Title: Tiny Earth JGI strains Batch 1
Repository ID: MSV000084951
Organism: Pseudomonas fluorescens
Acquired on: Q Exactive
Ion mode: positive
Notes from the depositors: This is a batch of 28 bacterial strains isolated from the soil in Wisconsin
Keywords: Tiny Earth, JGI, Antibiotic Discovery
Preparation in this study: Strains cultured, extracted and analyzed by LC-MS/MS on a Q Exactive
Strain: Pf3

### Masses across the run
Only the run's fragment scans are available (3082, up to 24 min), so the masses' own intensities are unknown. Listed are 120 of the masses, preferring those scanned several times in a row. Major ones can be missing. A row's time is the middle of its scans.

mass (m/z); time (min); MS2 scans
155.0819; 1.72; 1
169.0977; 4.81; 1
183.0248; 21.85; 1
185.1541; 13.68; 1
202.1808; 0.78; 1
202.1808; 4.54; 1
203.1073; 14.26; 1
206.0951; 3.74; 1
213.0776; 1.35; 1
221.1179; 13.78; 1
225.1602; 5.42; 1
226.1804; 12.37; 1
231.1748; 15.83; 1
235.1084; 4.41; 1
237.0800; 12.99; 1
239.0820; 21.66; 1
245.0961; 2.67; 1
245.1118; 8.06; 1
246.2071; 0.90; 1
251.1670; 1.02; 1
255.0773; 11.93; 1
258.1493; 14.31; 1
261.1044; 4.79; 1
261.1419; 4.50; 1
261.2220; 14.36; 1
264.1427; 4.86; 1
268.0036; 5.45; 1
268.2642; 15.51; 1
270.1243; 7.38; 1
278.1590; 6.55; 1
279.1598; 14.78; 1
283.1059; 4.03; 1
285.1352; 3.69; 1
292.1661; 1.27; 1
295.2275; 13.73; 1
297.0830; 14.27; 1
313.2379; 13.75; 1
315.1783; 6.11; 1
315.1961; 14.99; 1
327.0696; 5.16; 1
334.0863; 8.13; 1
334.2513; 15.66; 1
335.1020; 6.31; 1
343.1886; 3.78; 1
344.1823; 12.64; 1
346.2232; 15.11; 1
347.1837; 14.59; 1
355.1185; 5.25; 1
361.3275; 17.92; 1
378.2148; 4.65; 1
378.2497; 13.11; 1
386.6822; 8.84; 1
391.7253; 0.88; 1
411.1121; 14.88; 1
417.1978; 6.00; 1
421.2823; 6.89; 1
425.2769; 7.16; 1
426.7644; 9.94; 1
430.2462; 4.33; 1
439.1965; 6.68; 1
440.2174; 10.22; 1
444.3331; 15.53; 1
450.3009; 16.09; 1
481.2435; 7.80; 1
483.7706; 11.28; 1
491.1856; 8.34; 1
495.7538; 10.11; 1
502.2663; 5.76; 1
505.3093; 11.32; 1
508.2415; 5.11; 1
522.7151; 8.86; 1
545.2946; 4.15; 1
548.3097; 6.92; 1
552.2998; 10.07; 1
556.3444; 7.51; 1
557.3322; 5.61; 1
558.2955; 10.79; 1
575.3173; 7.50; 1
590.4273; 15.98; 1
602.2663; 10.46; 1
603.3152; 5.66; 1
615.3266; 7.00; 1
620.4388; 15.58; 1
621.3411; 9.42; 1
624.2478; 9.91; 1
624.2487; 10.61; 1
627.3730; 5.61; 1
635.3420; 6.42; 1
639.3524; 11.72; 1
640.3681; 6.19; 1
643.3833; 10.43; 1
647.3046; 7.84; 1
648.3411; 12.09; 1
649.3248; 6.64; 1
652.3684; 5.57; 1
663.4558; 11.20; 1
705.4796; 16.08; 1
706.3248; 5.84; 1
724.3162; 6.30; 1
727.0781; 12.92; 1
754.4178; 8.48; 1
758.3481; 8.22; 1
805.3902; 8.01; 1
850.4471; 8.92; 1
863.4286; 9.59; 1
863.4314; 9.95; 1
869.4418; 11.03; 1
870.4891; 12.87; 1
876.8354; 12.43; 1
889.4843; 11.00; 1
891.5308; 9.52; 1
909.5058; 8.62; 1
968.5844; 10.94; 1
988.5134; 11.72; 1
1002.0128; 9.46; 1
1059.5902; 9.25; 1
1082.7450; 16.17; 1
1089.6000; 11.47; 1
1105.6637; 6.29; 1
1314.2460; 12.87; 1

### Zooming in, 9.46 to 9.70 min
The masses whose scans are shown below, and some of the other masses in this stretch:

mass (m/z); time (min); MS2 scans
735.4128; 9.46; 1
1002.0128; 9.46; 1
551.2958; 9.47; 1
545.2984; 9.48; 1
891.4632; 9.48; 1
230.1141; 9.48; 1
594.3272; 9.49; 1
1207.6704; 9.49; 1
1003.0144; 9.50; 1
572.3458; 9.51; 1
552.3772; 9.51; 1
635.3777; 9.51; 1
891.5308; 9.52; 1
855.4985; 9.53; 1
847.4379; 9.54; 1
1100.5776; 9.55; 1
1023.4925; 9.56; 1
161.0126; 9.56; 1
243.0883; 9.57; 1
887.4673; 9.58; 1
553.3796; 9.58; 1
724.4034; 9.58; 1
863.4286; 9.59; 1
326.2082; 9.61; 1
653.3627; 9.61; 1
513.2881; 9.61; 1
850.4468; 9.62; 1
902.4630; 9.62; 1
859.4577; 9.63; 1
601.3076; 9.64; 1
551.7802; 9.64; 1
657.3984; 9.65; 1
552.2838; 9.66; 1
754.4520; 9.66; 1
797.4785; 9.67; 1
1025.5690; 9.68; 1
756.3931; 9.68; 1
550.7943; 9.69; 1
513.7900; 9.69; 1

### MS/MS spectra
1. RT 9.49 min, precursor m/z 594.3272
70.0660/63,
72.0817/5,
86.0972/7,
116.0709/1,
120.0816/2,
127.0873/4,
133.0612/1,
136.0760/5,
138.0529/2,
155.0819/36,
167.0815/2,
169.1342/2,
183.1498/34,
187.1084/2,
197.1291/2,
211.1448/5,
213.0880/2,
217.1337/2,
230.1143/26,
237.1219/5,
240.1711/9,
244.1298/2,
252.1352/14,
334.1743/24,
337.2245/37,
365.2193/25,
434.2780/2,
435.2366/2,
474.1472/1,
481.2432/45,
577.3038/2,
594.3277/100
Best ion formula, uncertain: C30H45N5NaO6+. Estimated probability 0.56.
Peak assignments:
- 70.0660: C4H8N+
- 72.0817: C4H10N+
- 86.0972: C5H12N+
- 127.0873: C6H11N2O+
- 136.0760: C8H10NO+
- 155.0819: C7H11N2O2+
- 183.1498: C10H19N2O+
- 211.1448: C11H19N2O2+
- 230.1143: C9H16N3O4+
- 237.1219: C10H18N2NaO3+
- 240.1711: C12H22N3O2+
- 252.1352: C12H18N3O3+
- 337.2245: C17H29N4O3+
- 365.2193: C18H29N4O4+
- 481.2432: C24H34N4NaO5+
- 594.3277: precursor

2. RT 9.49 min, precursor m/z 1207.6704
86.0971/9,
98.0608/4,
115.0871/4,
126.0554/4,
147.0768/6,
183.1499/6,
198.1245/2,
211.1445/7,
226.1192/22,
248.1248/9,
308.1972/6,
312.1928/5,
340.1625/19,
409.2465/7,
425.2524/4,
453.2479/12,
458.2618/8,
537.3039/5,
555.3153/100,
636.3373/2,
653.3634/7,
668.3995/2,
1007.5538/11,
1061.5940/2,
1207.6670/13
Best ion formula, uncertain: C54H91N14O17+. Much of the strong signal is not assigned to this ion.

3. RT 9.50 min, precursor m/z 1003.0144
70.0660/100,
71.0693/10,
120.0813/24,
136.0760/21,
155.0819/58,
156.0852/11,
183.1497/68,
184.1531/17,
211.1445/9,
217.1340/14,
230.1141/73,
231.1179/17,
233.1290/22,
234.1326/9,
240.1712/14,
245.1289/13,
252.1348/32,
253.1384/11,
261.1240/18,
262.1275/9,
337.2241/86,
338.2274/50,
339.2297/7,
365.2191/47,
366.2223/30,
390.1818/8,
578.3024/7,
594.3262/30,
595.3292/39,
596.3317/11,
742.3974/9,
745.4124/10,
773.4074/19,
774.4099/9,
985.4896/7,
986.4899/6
Fragments with one fitting formula: 155.0819 C7H11N2O2+, 136.0760 C8H10NO+, 120.0813 C8H10N+. Often a marker: 136.0760 (tyrosine immonium), 120.0813 (phenylalanine immonium); isomers are possible.

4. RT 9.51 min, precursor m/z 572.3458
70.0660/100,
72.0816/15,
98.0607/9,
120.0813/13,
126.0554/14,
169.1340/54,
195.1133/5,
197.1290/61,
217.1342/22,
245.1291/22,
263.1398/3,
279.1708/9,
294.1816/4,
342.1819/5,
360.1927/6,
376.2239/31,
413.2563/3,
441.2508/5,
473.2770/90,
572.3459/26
Tentatively CC(C)CC(NC(=O)C(Cc1ccccc1)NC(=O)C1CCCN1C(=O)C1CCCN1C(=O)C(N)C(C)C)C(=O)O or a related isomer (C30H45N5O6, [M+H]+). Estimated probability 0.51. Likely class: Polypeptides.
Peak assignments:
- 70.0660: C4H8N+
- 72.0816: C4H10N+
- 98.0607: C5H8NO+
- 120.0813: C8H10N+
- 126.0554: C6H8NO2+
- 169.1340: C9H17N2O+
- 195.1133: C10H15N2O2+
- 197.1290: C10H17N2O2+
- 217.1342: C13H17N2O+
- 245.1291: C14H17N2O2+
- 279.1708: C15H23N2O3+
- 294.1816: C15H24N3O3+
- 342.1819: C19H24N3O3+
- 360.1927: C19H26N3O4+
- 376.2239: C20H30N3O4+
- 441.2508: C24H33N4O4+
- 473.2770: C25H37N4O5+ (loss of C5H9NO)
- 572.3459: precursor

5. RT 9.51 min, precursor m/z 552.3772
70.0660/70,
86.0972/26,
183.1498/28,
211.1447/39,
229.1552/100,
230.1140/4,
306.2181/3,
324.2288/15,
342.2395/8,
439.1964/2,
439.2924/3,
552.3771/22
Likely formula C28H49N5O6 ([M+H]+, ion C28H50N5O6+). Estimated probability 0.93. Likely class: Carboxylic acids and derivatives.
Peak assignments:
- 70.0660: C4H8N+
- 86.0972: C5H12N+
- 183.1498: C10H19N2O+
- 211.1447: C11H19N2O2+
- 229.1552: C11H21N2O3+
- 324.2288: C17H30N3O3+
- 342.2395: C17H32N3O4+
- 552.3771: precursor
Candidates for C28H49N5O6 [M+H]+, with the chance of each:
- CC(C)CC(N)C(=O)N1CCCC1C(=O)NC(CC(C)C)C(=O)N1CCCC1C(=O)NC(CC(C)C)C(=O)O, p=0.23
- CCC(C)C(N)C(=O)N1CCCC1C(=O)NC(C(=O)N1CCCC1C(=O)NC(C(=O)O)C(C)CC)C(C)CC (in silico), p=0.08
- other, p=0.69

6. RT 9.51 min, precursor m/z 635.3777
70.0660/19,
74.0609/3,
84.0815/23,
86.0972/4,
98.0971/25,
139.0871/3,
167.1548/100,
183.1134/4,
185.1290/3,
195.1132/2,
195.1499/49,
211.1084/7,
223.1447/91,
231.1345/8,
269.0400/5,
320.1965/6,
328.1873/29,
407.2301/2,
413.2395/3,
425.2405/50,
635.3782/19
Likely formula C31H50N6O8 ([M+H]+, ion C31H51N6O8+). Estimated probability 0.83.
Peak assignments:
- 70.0660: C4H8N+
- 84.0815: C5H10N+
- 98.0971: C6H12N+
- 167.1548: C10H19N2+
- 195.1499: C11H19N2O+
- 211.1084: C10H15N2O3+
- 223.1447: C12H19N2O2+
- 231.1345: C10H19N2O4+
- 328.1873: C15H26N3O5+
- 425.2405: C20H33N4O6+
- 635.3782: precursor

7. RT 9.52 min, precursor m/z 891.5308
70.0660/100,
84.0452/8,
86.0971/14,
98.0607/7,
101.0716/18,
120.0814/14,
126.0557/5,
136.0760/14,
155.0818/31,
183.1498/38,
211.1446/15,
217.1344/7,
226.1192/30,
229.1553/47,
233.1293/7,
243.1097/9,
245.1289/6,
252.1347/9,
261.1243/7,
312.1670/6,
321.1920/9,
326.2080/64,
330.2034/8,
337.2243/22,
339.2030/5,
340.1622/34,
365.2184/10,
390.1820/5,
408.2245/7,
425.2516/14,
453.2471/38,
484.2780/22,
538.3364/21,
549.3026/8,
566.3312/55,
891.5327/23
Tentatively CCC(C)C(NC(=O)C(CC(N)=O)NC(=O)C(CCC(N)=O)NC(=O)C1CCCN1C(=O)C(N)CC(C)C)C(=O)N1CCCC1C(=O)N1CCCC1C(=O)NC(CC(C)C)C(=O)O or a related isomer (C42H70N10O11, [M+H]+). Estimated probability 0.51.
Peak assignments:
- 70.0660: C4H8N+
- 84.0452: C4H6NO+
- 86.0971: C5H12N+
- 98.0607: C5H8NO+
- 101.0716: C4H9N2O+
- 120.0814: C8H10N+
- 126.0557: C6H8NO2+
- 136.0760: C8H10NO+
- 155.0818: C7H11N2O2+
- 183.1498: C10H19N2O+
- 211.1446: C11H19N2O2+
- 217.1344: C13H17N2O+
- 226.1192: C10H16N3O3+
- 229.1553: C11H21N2O3+
- 233.1293: C13H17N2O2+
- 243.1097: C9H15N4O4+
- 245.1289: C14H17N2O2+
- 252.1347: C12H18N3O3+
- 261.1243: C14H17N2O3+
- 321.1920: C15H29O7+
- 326.2080: C16H28N3O4+
- 330.2034: C15H28N3O5+
- 365.2184: C17H33O8+
- 390.1820: C23H24N3O3+
- 891.5327: precursor
Candidates for C42H70N10O11 [M+H]+, with the chance of each:
- CCC(C)C(NC(=O)C(CC(N)=O)NC(=O)C(CCC(N)=O)NC(=O)C1CCCN1C(=O)C(N)CC(C)C)C(=O)N1CCCC1C(=O)N1CCCC1C(=O)NC(CC(C)C)C(=O)O, p=0.13
- other, p=0.87

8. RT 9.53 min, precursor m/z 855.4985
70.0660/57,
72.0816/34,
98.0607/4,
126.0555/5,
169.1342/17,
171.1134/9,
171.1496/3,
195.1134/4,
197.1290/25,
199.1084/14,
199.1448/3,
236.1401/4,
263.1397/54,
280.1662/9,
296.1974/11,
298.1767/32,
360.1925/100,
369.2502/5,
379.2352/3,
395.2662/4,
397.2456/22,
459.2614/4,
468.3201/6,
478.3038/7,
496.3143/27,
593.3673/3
Tentatively CC(C)C(NC(=O)C(NC(=O)C1CCCN1C(=O)C(N)C(C)O)C(C)C)C(=O)NC(C(=O)N1CCCC1C(=O)N1CCCC1C(=O)NC(Cc1ccccc1)C(=O)O)C(C)C or a related isomer (C43H66N8O10, [M+H]+). Estimated probability 0.51. Likely class: Polypeptides.
Peak assignments:
- 70.0660: C4H8N+
- 72.0816: C4H10N+
- 98.0607: C5H8NO+
- 126.0555: C6H8NO2+
- 169.1342: C9H17N2O+
- 171.1134: C8H15N2O2+
- 197.1290: C10H17N2O2+
- 199.1084: C9H15N2O3+
- 236.1401: C12H18N3O2+
- 263.1397: C14H19N2O3+
- 280.1662: C14H22N3O3+
- 296.1974: C15H26N3O3+
- 298.1767: C14H24N3O4+
- 360.1925: C19H26N3O4+
- 468.3201: C23H42N5O5+

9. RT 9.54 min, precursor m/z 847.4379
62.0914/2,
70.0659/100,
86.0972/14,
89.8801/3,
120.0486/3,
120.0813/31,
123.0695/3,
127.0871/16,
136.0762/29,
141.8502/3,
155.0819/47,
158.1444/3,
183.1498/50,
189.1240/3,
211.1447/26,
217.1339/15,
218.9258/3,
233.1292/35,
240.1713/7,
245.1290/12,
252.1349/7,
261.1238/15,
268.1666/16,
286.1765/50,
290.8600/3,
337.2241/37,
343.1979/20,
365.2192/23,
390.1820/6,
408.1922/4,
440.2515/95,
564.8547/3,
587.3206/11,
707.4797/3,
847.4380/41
Likely formula C43H58N8O10 ([M+H]+, ion C43H59N8O10+). Estimated probability 0.96. Likely class: Polypeptides.
Peak assignments:
- 70.0659: C4H8N+
- 86.0972: C5H12N+
- 120.0813: C8H10N+
- 127.0871: C6H11N2O+
- 136.0762: C8H10NO+
- 155.0819: C7H11N2O2+
- 183.1498: C10H19N2O+
- 211.1447: C11H19N2O2+
- 217.1339: C13H17N2O+
- 233.1292: C13H17N2O2+
- 240.1713: C12H22N3O2+
- 245.1290: C14H17N2O2+
- 252.1349: C12H18N3O3+
- 261.1238: C14H17N2O3+
- 268.1666: C13H22N3O3+
- 286.1765: C13H24N3O4+
- 390.1820: C23H24N3O3+
- 587.3206: C29H43N6O7+
- 847.4380: precursor

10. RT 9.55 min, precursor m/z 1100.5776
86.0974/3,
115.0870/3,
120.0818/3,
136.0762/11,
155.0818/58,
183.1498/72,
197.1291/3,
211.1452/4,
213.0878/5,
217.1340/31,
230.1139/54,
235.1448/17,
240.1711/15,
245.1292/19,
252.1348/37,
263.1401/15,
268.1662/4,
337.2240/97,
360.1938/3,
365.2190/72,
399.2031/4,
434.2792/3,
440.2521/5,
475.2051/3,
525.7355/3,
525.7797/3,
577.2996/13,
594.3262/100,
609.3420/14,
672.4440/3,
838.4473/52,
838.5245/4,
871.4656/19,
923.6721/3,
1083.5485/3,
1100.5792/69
Composition C55H78N11O13+; not identified further. Estimated probability 0.97. Likely class: Carboxylic acids and derivatives.
Peak assignments:
- 136.0762: C8H10NO+
- 155.0818: C7H11N2O2+
- 183.1498: C10H19N2O+
- 213.0878: C9H13N2O4+
- 217.1340: C13H17N2O+
- 230.1139: C9H16N3O4+
- 235.1448: C13H19N2O2+
- 240.1711: C12H22N3O2+
- 245.1292: C14H17N2O2+
- 252.1348: C12H18N3O3+
- 263.1401: C14H19N2O3+
- 1100.5792: precursor

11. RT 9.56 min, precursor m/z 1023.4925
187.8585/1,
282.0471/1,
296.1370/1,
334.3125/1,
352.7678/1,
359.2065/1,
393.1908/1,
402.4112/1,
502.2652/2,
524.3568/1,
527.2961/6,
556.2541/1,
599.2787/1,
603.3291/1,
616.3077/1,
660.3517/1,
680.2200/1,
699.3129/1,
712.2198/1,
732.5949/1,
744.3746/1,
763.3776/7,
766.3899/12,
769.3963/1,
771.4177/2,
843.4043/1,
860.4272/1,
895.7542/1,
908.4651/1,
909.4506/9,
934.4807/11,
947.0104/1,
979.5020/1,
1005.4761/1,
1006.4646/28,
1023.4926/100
Likely formula C50H68N10O12 ([M+Na]+, ion C50H68N10NaO12+).

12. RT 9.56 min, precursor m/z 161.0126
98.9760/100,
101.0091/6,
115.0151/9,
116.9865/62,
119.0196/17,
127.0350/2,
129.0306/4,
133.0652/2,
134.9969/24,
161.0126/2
Likely magnesium adduct ion: MgC4H9O3S+. Estimated probability 0.77.

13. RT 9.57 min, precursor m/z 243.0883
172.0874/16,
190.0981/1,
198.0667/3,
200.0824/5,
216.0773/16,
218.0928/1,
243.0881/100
C12H10N4O2, seen as [M+H]+. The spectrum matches lumichrome, O=c1[nH]c(=O)[nH]c2nc3cc(C)c(C)cc3nc12 (MSI level 2). Isomers are not excluded. (Pteridines and derivatives).
Peak assignments:
- 172.0874: C10H10N3+ (loss of C2HNO2)
- 198.0667: C11H8N3O+ (loss of CH3NO)
- 200.0824: C11H10N3O+ (loss of HNCO)
- 216.0773: C11H10N3O2+ (loss of HCN)
- 243.0881: precursor

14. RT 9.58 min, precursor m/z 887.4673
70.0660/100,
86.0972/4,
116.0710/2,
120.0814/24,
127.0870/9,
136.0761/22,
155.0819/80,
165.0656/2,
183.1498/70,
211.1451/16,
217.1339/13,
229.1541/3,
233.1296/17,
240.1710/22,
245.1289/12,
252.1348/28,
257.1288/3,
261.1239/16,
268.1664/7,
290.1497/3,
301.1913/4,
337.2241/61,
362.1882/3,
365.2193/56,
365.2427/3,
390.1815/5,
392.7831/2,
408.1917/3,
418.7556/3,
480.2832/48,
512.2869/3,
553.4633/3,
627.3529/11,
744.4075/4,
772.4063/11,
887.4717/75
Likely formula C46H62N8O10 ([M+H]+, ion C46H63N8O10+). Estimated probability 0.94. Likely class: Carboxylic acids and derivatives.
Peak assignments:
- 70.0660: C4H8N+
- 120.0814: C8H10N+
- 127.0870: C6H11N2O+
- 136.0761: C8H10NO+
- 155.0819: C7H11N2O2+
- 183.1498: C10H19N2O+
- 211.1451: C11H19N2O2+
- 217.1339: C13H17N2O+
- 233.1296: C13H17N2O2+
- 240.1710: C12H22N3O2+
- 245.1289: C14H17N2O2+
- 252.1348: C12H18N3O3+
- 261.1239: C14H17N2O3+
- 268.1664: C13H22N3O3+
- 627.3529: C32H47N6O7+
- 887.4717: precursor
Candidates for C46H62N8O10 [M+H]+, with the chance of each:
- CCC(C)C(NC(=O)C1CCCN1C(=O)CNC(=O)C1CCCN1C(=O)C(Cc1ccccc1)NC(=O)C1CCCN1C(=O)C(N)Cc1ccc(O)cc1)C(=O)N1CCCC1C(=O)O, p=0.49
- CC(C)CC(NC(=O)C1CCCN1C(=O)CNC(=O)C1CCCN1C(=O)C(Cc1ccccc1)NC(=O)C1CCCN1C(=O)C(N)Cc1ccc(O)cc1)C(=O)N1CCCC1C(=O)O (in silico), p=0.04
- other, p=0.47

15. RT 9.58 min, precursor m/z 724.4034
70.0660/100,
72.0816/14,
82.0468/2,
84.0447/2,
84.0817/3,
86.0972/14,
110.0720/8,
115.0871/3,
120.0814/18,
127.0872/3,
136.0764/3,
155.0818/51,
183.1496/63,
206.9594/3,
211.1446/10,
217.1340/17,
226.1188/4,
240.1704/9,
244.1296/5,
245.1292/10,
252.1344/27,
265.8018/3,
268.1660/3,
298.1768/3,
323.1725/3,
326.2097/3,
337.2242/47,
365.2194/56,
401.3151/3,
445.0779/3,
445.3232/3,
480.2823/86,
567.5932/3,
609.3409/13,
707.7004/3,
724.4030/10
Likely formula C37H53N7O8 ([M+H]+, ion C37H54N7O8+). Estimated probability 0.97. Likely class: Polypeptides.
Peak assignments:
- 70.0660: C4H8N+
- 72.0816: C4H10N+
- 86.0972: C5H12N+
- 110.0720: C5H8N3+
- 120.0814: C8H10N+
- 155.0818: C7H11N2O2+
- 183.1496: C10H19N2O+
- 211.1446: C11H19N2O2+
- 217.1340: C13H17N2O+
- 226.1188: C10H16N3O3+
- 244.1296: C10H18N3O4+
- 245.1292: C14H17N2O2+
- 252.1344: C12H18N3O3+
- 480.2823: C23H38N5O6+
- 609.3409: C32H45N6O6+
- 724.4030: precursor
Candidates for C37H53N7O8 [M+H]+, with the chance of each:
- CCC(C)C(NC(=O)C1CCCN1C(=O)CNC(=O)C1CCCN1C(=O)C(Cc1ccccc1)NC(=O)C1CCCN1)C(=O)N1CCCC1C(=O)O (in silico), p=0.09
- CC(C)CC(NC(=O)C1CCCN1C(=O)CNC(=O)C1CCCN1C(=O)C(Cc1ccccc1)NC(=O)C1CCCN1)C(=O)N1CCCC1C(=O)O (in silico), p=0.03
- other, p=0.88

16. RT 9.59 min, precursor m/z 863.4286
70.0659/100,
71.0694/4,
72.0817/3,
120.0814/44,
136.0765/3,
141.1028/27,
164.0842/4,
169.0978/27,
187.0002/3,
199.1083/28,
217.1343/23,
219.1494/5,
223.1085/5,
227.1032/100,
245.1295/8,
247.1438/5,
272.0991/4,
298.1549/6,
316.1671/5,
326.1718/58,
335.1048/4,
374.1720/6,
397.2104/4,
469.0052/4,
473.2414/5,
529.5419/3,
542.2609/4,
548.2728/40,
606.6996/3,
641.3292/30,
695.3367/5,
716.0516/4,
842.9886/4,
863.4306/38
Likely formula C43H58N8O11 ([M+H]+, ion C43H59N8O11+). Estimated probability 0.93. Likely class: Polypeptides.
Peak assignments:
- 70.0659: C4H8N+
- 120.0814: C8H10N+
- 141.1028: C7H13N2O+
- 169.0978: C8H13N2O2+
- 199.1083: C9H15N2O3+
- 217.1343: C13H17N2O+
- 219.1494: C13H19N2O+
- 223.1085: C11H15N2O3+
- 227.1032: C10H15N2O4+
- 245.1295: C14H17N2O2+
- 316.1671: C17H22N3O3+
- 326.1718: C15H24N3O5+
- 374.1720: C19H24N3O5+
- 548.2728: C26H38N5O8+
- 863.4306: precursor

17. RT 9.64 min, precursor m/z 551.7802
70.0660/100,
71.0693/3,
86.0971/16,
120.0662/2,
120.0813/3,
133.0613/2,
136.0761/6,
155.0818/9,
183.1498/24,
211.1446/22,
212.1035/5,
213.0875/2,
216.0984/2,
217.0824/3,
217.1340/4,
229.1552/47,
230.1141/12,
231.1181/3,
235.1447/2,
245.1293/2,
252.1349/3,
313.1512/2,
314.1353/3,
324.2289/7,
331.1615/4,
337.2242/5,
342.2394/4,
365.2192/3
Fragments with one fitting formula: 155.0818 C7H11N2O2+, 136.0761 C8H10NO+, 86.0971 C5H12N+. Often a marker: 86.0971 (leucine or isoleucine immonium); isomers are possible.

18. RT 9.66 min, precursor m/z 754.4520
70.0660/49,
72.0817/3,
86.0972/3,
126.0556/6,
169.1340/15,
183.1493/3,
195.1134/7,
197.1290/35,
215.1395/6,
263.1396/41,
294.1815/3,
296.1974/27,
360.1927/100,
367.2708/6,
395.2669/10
Composition C39H60N7O8+; not identified further. Estimated probability 0.99. Likely class: Polypeptides.
Peak assignments:
- 70.0660: C4H8N+
- 126.0556: C6H8NO2+
- 169.1340: C9H17N2O+
- 195.1134: C10H15N2O2+
- 197.1290: C10H17N2O2+
- 215.1395: C10H19N2O3+
- 263.1396: C14H19N2O3+
- 296.1974: C15H26N3O3+
- 360.1927: C19H26N3O4+
- 395.2669: C20H35N4O4+

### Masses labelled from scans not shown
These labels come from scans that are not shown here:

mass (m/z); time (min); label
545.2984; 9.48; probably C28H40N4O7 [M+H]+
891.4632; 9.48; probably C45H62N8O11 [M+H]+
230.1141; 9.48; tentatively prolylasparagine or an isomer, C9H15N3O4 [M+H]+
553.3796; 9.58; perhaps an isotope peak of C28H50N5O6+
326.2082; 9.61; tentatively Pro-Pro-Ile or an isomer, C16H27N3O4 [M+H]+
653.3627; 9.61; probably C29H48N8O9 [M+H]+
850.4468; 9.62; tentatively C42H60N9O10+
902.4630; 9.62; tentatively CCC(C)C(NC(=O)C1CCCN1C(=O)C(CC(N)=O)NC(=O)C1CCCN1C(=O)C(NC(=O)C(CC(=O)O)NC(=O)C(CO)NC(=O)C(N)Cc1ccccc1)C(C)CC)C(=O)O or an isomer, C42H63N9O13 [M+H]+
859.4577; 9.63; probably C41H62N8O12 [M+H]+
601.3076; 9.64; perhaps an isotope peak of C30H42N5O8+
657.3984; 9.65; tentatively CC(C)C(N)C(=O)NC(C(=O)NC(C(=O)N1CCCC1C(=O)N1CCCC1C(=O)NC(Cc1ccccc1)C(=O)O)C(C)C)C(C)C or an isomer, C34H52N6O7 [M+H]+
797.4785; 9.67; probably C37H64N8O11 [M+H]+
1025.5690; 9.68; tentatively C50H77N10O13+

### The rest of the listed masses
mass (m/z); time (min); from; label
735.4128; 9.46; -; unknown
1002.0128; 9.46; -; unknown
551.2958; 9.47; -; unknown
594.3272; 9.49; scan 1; tentatively C30H45N5NaO6+
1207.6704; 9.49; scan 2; tentatively C54H91N14O17+ (the spectrum may be mixed)
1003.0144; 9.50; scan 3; unknown
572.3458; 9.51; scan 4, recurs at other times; tentatively CC(C)CC(NC(=O)C(Cc1ccccc1)NC(=O)C1CCCN1C(=O)C1CCCN1C(=O)C(N)C(C)C)C(=O)O or an isomer, C30H45N5O6 [M+H]+ (perhaps background, or a peak's tail)
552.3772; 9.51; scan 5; probably C28H49N5O6 [M+H]+
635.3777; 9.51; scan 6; probably C31H50N6O8 [M+H]+
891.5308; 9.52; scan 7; tentatively CCC(C)C(NC(=O)C(CC(N)=O)NC(=O)C(CCC(N)=O)NC(=O)C1CCCN1C(=O)C(N)CC(C)C)C(=O)N1CCCC1C(=O)N1CCCC1C(=O)NC(CC(C)C)C(=O)O or an isomer, C42H70N10O11 [M+H]+
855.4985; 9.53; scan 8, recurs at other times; tentatively CC(C)C(NC(=O)C(NC(=O)C1CCCN1C(=O)C(N)C(C)O)C(C)C)C(=O)NC(C(=O)N1CCCC1C(=O)N1CCCC1C(=O)NC(Cc1ccccc1)C(=O)O)C(C)C or an isomer, C43H66N8O10 [M+H]+ (perhaps background, or a peak's tail)
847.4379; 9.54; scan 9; probably C43H58N8O10 [M+H]+
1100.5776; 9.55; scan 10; C55H78N11O13+
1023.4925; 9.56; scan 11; probably C50H68N10O12 [M+Na]+
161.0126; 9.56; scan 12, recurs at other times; probably a magnesium adduct ion (perhaps background, or a peak's tail)
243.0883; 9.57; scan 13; putatively lumichrome, C12H10N4O2 [M+H]+
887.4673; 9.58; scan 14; probably C46H62N8O10 [M+H]+
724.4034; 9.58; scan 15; probably C37H53N7O8 [M+H]+
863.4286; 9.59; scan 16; probably C43H58N8O11 [M+H]+
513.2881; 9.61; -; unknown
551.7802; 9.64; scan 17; unknown
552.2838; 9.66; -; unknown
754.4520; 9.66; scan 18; C39H60N7O8+
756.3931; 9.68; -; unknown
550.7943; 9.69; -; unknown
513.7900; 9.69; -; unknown